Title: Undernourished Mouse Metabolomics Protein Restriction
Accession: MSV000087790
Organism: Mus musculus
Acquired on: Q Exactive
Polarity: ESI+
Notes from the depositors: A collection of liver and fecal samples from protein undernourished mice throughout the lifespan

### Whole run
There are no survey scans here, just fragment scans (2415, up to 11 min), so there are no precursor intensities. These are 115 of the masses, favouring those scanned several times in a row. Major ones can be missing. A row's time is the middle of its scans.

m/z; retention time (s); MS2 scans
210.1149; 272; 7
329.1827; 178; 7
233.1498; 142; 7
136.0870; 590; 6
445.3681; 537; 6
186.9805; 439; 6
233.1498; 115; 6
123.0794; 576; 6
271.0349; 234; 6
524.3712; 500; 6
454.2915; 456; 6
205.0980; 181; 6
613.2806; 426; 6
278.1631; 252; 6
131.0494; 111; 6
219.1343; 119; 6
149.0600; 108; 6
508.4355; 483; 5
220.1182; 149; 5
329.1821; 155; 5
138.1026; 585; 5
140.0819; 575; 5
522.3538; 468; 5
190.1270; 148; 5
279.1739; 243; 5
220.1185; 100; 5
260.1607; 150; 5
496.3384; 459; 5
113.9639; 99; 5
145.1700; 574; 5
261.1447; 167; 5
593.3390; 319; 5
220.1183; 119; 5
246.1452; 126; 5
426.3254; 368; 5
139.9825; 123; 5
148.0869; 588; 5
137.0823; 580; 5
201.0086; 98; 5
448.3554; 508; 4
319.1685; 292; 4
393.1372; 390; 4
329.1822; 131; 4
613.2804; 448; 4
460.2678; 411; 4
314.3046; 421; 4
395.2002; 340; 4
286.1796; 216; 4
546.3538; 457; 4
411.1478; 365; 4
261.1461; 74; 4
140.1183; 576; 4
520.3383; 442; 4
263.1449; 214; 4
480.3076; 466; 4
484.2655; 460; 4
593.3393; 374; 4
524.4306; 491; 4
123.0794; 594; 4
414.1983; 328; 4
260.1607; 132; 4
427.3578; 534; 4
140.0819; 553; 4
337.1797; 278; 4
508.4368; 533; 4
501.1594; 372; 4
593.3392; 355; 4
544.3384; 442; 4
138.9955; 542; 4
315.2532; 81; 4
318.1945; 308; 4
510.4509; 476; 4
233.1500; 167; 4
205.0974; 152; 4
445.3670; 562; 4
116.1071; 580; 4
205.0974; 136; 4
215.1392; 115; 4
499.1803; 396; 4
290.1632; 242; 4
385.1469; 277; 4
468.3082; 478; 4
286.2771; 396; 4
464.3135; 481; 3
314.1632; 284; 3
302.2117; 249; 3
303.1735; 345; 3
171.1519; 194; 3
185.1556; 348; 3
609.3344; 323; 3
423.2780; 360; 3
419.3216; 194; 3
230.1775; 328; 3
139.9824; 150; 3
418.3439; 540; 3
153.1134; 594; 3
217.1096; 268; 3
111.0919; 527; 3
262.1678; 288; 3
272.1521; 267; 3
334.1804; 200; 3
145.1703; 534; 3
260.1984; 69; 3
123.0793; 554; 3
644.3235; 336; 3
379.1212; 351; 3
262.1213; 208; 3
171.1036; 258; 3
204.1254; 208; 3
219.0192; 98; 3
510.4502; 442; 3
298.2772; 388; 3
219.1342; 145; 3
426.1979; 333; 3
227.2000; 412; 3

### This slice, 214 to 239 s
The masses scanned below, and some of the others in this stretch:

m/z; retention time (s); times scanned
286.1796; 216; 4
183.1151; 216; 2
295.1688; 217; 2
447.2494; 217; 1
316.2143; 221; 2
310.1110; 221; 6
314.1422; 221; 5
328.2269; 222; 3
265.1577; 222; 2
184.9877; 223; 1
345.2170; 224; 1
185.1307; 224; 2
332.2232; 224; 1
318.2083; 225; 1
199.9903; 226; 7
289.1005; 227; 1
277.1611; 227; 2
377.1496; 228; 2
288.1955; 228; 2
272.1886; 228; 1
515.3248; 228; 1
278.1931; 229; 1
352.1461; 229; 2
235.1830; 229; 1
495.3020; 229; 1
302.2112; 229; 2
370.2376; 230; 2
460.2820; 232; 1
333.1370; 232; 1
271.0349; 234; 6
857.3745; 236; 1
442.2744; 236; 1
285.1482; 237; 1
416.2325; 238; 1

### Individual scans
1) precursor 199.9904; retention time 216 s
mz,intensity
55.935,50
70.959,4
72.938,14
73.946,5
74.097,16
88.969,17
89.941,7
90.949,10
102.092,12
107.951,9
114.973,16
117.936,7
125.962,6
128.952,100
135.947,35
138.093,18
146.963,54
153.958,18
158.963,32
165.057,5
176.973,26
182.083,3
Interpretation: Likely inorganic or metal-containing ion.

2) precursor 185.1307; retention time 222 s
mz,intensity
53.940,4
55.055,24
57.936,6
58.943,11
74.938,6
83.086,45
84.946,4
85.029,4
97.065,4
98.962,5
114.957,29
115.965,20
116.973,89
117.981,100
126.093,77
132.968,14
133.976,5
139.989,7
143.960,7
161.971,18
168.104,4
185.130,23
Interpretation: Tentative composition C9H17N2O2+. A better scan would help confirm this. Some main peaks are unassigned, so the spectrum may be mixed.

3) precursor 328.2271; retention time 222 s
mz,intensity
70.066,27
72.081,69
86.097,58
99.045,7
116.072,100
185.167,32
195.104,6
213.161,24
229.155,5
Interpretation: Tentative composition C16H30N3O4+. A better scan would help confirm this.
Assigned peaks: m/z 70.066 C4H8N+; m/z 72.081 C4H10N+; m/z 86.097 C5H12N+; m/z 99.045 C5H7O2+; m/z 116.072 C5H10NO2+; m/z 185.167 C10H21N2O+; m/z 213.161 C11H21N2O2+; m/z 229.155 C11H21N2O3+ loss of C5H9NO
Possible structures for C16H29N3O4 [M+H]+ (probability): Ile-Val-Pro, CCC(C)C(N)C(=O)NC(C(=O)N1CCCC1C(=O)O)C(C)C, p=5%; Val-Ile-Pro, CCC(C)C(NC(=O)C(N)C(C)C)C(=O)N1CCCC1C(=O)O, p=4%; Leu-Val-Pro, CC(C)CC(N)C(=O)NC(C(=O)N1CCCC1C(=O)O)C(C)C, p=3%; none of these, p=88%

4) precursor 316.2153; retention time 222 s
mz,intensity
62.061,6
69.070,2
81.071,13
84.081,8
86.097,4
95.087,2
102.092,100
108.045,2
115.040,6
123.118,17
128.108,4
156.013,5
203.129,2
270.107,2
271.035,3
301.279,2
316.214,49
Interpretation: Tentative composition C16H30NO5+. A better scan would help confirm this.
Assigned peaks: m/z 62.061 C2H8NO+; m/z 81.071 C6H9+; m/z 84.081 C5H10N+; m/z 86.097 C5H12N+; m/z 102.092 C5H12NO+; m/z 115.040 C5H7O3+; m/z 123.118 C9H15+; m/z 128.108 C7H14NO+; m/z 316.214 precursor

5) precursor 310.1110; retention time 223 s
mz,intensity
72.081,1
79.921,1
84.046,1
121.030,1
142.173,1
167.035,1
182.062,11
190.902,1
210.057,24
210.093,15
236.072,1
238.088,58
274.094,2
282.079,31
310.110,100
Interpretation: Tentative composition C15H20NO4S+.
Assigned peaks: m/z 282.079 C13H16NO4S+ loss of C2H4; m/z 310.110 precursor

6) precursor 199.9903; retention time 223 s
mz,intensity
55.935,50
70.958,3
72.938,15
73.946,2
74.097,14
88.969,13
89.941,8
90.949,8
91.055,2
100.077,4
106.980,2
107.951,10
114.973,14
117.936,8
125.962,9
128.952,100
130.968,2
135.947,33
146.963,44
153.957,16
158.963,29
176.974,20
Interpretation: Likely inorganic or metal-containing ion.

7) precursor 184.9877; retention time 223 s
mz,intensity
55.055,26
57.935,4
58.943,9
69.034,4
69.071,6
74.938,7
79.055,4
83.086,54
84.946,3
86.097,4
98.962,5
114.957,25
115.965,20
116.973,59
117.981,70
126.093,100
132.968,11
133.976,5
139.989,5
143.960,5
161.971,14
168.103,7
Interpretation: Likely inorganic or metal-containing ion.

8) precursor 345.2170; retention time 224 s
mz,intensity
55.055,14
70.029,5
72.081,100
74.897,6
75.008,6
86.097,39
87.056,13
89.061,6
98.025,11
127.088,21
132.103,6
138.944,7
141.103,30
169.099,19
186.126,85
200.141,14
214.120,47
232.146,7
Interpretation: Ion C20H29N2O3+, likely [M+H]+ of C20H28N2O3; structure open. A better scan would help confirm this.
Assigned peaks: m/z 55.055 C4H7+; m/z 70.029 C3H4NO+; m/z 72.081 C4H10N+; m/z 75.008 C2H3O3+; m/z 86.097 C5H12N+; m/z 87.056 C3H7N2O+; m/z 98.025 C4H4NO2+; m/z 127.088 C6H11N2O+; m/z 132.103 C6H14NO2+; m/z 141.103 C7H13N2O+; m/z 169.099 C8H13N2O2+; m/z 214.120 C14H16NO+

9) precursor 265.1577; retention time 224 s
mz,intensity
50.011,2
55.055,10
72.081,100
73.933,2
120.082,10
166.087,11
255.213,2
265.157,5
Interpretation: Tentative composition C11H25N2O3S+.
Assigned peaks: m/z 55.055 C4H7+; m/z 72.081 C4H10N+; m/z 265.157 precursor

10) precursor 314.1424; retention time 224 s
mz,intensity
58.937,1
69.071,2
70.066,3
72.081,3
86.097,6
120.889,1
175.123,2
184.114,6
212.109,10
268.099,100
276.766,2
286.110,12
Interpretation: Tentatively Coumarin 314, CCOC(=O)c1cc2cc3c4c(c2oc1=O)CCCN4CCC3 or a related isomer (C18H19NO4, [M+H]+). A better scan would help confirm this.
Assigned peaks: m/z 86.097 C5H12N+; m/z 184.114 C13H14N+; m/z 212.109 C14H14NO+; m/z 268.099 C16H14NO3+ loss of C2H6O; m/z 286.110 C16H16NO4+ loss of C2H4
Possible structures for C18H19NO4 [M+H]+ (probability): Coumarin 314, CCOC(=O)c1cc2cc3c4c(c2oc1=O)CCCN4CCC3, p=48%; none of these, p=52%

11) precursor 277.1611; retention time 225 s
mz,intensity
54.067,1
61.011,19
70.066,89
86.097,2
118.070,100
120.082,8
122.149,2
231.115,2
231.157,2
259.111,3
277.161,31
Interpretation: Ion C12H25N2O3S+, likely [M+H]+ of C12H24N2O3S; structure open. Likely class: Carboxylic acids and derivatives. A better scan would help confirm this.
Assigned peaks: m/z 61.011 C2H5S+; m/z 70.066 C4H8N+; m/z 118.070 C5H12NS+; m/z 120.082 C8H10N+; m/z 277.161 precursor

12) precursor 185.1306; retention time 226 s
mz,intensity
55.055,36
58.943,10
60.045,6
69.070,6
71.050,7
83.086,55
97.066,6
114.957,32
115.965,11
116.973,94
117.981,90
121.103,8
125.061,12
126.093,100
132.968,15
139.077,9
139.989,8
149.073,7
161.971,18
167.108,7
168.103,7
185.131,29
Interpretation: Tentative composition C9H17N2O2+. A better scan would help confirm this. Some main peaks are unassigned, so the spectrum may be mixed.

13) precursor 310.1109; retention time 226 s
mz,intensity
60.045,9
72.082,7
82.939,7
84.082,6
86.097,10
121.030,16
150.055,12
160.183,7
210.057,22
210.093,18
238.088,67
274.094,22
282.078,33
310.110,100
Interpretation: Tentative composition C15H20NO4S+.
Assigned peaks: m/z 60.045 C2H6NO+; m/z 72.082 C4H10N+; m/z 84.082 C5H10N+; m/z 86.097 C5H12N+; m/z 121.030 C7H5O2+; m/z 150.055 C8H8NO2+; m/z 282.078 C13H16NO4S+ loss of C2H4; m/z 310.110 precursor

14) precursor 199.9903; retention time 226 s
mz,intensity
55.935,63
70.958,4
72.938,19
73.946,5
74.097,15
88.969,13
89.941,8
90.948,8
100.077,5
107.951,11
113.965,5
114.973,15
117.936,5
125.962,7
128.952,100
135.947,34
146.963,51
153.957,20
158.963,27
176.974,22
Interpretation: Likely inorganic or metal-containing ion.

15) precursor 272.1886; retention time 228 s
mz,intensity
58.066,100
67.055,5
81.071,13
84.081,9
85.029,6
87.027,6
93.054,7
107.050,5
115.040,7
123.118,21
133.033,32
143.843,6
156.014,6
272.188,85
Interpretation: Tentative composition C14H26NO4+. A better scan would help confirm this.
Assigned peaks: m/z 58.066 C3H8N+; m/z 67.055 C5H7+; m/z 81.071 C6H9+; m/z 84.081 C5H10N+; m/z 85.029 C4H5O2+; m/z 93.054 C3H9O3+; m/z 107.050 C7H7O+; m/z 115.040 C5H7O3+; m/z 123.118 C9H15+; m/z 272.188 precursor
Possible structures for C14H25NO4 [M+H]+ (probability): COC(=O)CCC(=O)OC1CC(C)(C)NC(C)(C)C1, p=13%; CC1(C)CC(OC(=O)CCCC(=O)O)CC(C)(C)N1, p=12%; none of these, p=75%

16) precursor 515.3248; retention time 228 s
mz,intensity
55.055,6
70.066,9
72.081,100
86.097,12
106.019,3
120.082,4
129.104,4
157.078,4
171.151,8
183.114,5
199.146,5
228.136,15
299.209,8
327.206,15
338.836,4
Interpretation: Ion C23H43N6O7+, likely [M+H]+ of C23H42N6O7; structure open. Likely class: Carboxylic acids and derivatives.
Assigned peaks: m/z 55.055 C4H7+; m/z 70.066 C4H8N+; m/z 72.081 C4H10N+; m/z 86.097 C5H12N+; m/z 120.082 C8H10N+; m/z 157.078 C10H9N2+; m/z 171.151 C9H19N2O+; m/z 183.114 C9H15N2O2+; m/z 299.209 C14H27N4O3+
Possible structures for C23H42N6O7 [M+H]+ (probability): CC(NC(=O)C(NC(=O)C(C)NC(=O)CNC(=O)C(NC(=O)C(N)C(C)C)C(C)C)C(C)C)C(=O)O (in silico), p=13%; none of these, p=87%

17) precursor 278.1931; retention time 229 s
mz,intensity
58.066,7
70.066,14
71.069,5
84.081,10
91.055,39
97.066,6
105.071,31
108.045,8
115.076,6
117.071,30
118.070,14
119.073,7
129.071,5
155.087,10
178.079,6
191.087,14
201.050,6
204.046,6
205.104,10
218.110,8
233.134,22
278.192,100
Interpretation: Ion C17H28NS+, likely [M+H]+ of C17H27NS; structure open.
Assigned peaks: m/z 58.066 C3H8N+; m/z 70.066 C4H8N+; m/z 84.081 C5H10N+; m/z 91.055 C7H7+; m/z 105.071 C8H9+; m/z 117.071 C9H9+; m/z 118.070 C5H12NS+; m/z 191.087 C12H15S+ loss of C5H13N; m/z 205.104 C13H17S+ loss of C4H11N; m/z 233.134 C15H21S+ loss of C2H7N; m/z 278.192 precursor

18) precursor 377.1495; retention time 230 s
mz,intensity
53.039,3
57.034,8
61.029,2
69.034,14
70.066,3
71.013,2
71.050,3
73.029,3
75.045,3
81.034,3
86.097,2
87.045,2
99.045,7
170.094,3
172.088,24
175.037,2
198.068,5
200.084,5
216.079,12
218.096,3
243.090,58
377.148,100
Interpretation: Tentatively Riboflavin, Cc1cc2nc3c(=O)[nH]c(=O)nc-3n(CC(O)C(O)C(O)CO)c2cc1C (C17H20N4O6, [M+H]+). A better scan would help confirm this.
Assigned peaks: m/z 53.039 C4H5+; m/z 57.034 C3H5O+; m/z 69.034 C4H5O+; m/z 70.066 C4H8N+; m/z 71.050 C4H7O+; m/z 73.029 C3H5O2+; m/z 75.045 C3H7O2+; m/z 81.034 C5H5O+; m/z 86.097 C5H12N+; m/z 99.045 C5H7O2+; m/z 218.096 C16H12N+; m/z 243.090 C12H11N4O2+; m/z 377.148 precursor
Possible structures for C17H20N4O6 [M+H]+ (probability): Riboflavin, Cc1cc2nc3c(=O)[nH]c(=O)nc-3n(CC(O)C(O)C(O)CO)c2cc1C, p=60%; Cc1cc2nc3[nH]c(=O)n(CC(O)C(O)C(O)CO)c(=O)c3nc2cc1C, p=5%; Cc1cc2nc(-c3nnco3)c(=O)n(CC(O)C(O)C(O)CO)c2cc1C, p=4%; none of these, p=31%

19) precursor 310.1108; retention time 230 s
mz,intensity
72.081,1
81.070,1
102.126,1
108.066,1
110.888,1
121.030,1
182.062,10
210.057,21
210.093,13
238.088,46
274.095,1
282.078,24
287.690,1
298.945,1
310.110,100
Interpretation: Tentative composition C15H20NO4S+.
Assigned peaks: m/z 282.078 C13H16NO4S+ loss of C2H4; m/z 310.110 precursor

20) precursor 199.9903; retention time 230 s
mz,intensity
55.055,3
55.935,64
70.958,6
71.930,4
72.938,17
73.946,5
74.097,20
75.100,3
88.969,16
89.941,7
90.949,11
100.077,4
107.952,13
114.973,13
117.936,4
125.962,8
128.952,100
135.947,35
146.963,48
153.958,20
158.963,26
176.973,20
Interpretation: Likely inorganic or metal-containing ion.

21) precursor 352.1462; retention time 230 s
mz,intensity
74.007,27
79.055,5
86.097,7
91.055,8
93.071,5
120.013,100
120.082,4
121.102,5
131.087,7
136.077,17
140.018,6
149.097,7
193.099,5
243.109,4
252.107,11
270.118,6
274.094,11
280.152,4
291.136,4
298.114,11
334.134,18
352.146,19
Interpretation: Tentative composition C17H20F2N3O3+.
Assigned peaks: m/z 86.097 C5H12N+; m/z 280.152 C16H20F2NO+ loss of CN2O2; m/z 298.114 C17H14F2N3+ loss of 3 H2O; m/z 334.134 C17H18F2N3O2+ loss of H2O; m/z 352.146 precursor

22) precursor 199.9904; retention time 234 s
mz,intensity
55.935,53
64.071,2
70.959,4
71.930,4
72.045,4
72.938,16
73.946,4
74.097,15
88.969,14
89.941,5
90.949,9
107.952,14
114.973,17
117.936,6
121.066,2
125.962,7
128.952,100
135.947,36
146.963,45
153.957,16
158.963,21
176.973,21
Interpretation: Likely inorganic or metal-containing ion.

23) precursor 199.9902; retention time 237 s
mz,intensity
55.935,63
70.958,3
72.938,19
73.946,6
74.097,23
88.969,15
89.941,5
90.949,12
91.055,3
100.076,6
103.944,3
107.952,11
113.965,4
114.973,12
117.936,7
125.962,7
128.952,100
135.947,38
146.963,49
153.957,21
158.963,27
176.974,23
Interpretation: Likely inorganic or metal-containing ion.

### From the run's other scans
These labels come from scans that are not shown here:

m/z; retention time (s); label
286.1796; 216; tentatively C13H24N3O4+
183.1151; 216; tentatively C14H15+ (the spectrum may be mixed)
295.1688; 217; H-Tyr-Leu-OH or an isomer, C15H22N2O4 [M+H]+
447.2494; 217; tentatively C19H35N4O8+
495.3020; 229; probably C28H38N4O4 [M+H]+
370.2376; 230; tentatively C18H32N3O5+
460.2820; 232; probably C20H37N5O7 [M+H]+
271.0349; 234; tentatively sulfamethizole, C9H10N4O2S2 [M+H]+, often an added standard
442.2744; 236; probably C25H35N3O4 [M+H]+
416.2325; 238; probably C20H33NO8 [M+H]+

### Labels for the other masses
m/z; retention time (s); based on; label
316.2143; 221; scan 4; tentatively C16H30NO5+
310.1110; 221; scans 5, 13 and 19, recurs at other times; tentatively C15H20NO4S+ (perhaps background, or a peak's tail)
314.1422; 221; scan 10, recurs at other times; tentatively Coumarin 314 or an isomer, C18H19NO4 [M+H]+, usually a lab contaminant (perhaps background, or a peak's tail)
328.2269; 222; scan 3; tentatively C16H30N3O4+
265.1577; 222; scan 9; tentatively C11H25N2O3S+
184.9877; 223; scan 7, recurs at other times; probably an inorganic or metal-containing ion (perhaps background, or a peak's tail)
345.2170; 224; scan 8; probably C20H28N2O3 [M+H]+
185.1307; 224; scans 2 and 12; tentatively C9H17N2O2+ (the spectrum may be mixed)
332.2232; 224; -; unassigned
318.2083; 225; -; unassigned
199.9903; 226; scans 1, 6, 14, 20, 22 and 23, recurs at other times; probably an inorganic or metal-containing ion (perhaps background, or a peak's tail)
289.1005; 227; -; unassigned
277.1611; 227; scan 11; probably C12H24N2O3S [M+H]+
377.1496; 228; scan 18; tentatively Riboflavin, C17H20N4O6 [M+H]+
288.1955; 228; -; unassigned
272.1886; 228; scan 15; tentatively C14H26NO4+
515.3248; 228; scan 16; probably C23H42N6O7 [M+H]+
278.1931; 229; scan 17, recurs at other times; probably C17H27NS [M+H]+ (perhaps background, or a peak's tail)
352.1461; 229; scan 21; tentatively C17H20F2N3O3+
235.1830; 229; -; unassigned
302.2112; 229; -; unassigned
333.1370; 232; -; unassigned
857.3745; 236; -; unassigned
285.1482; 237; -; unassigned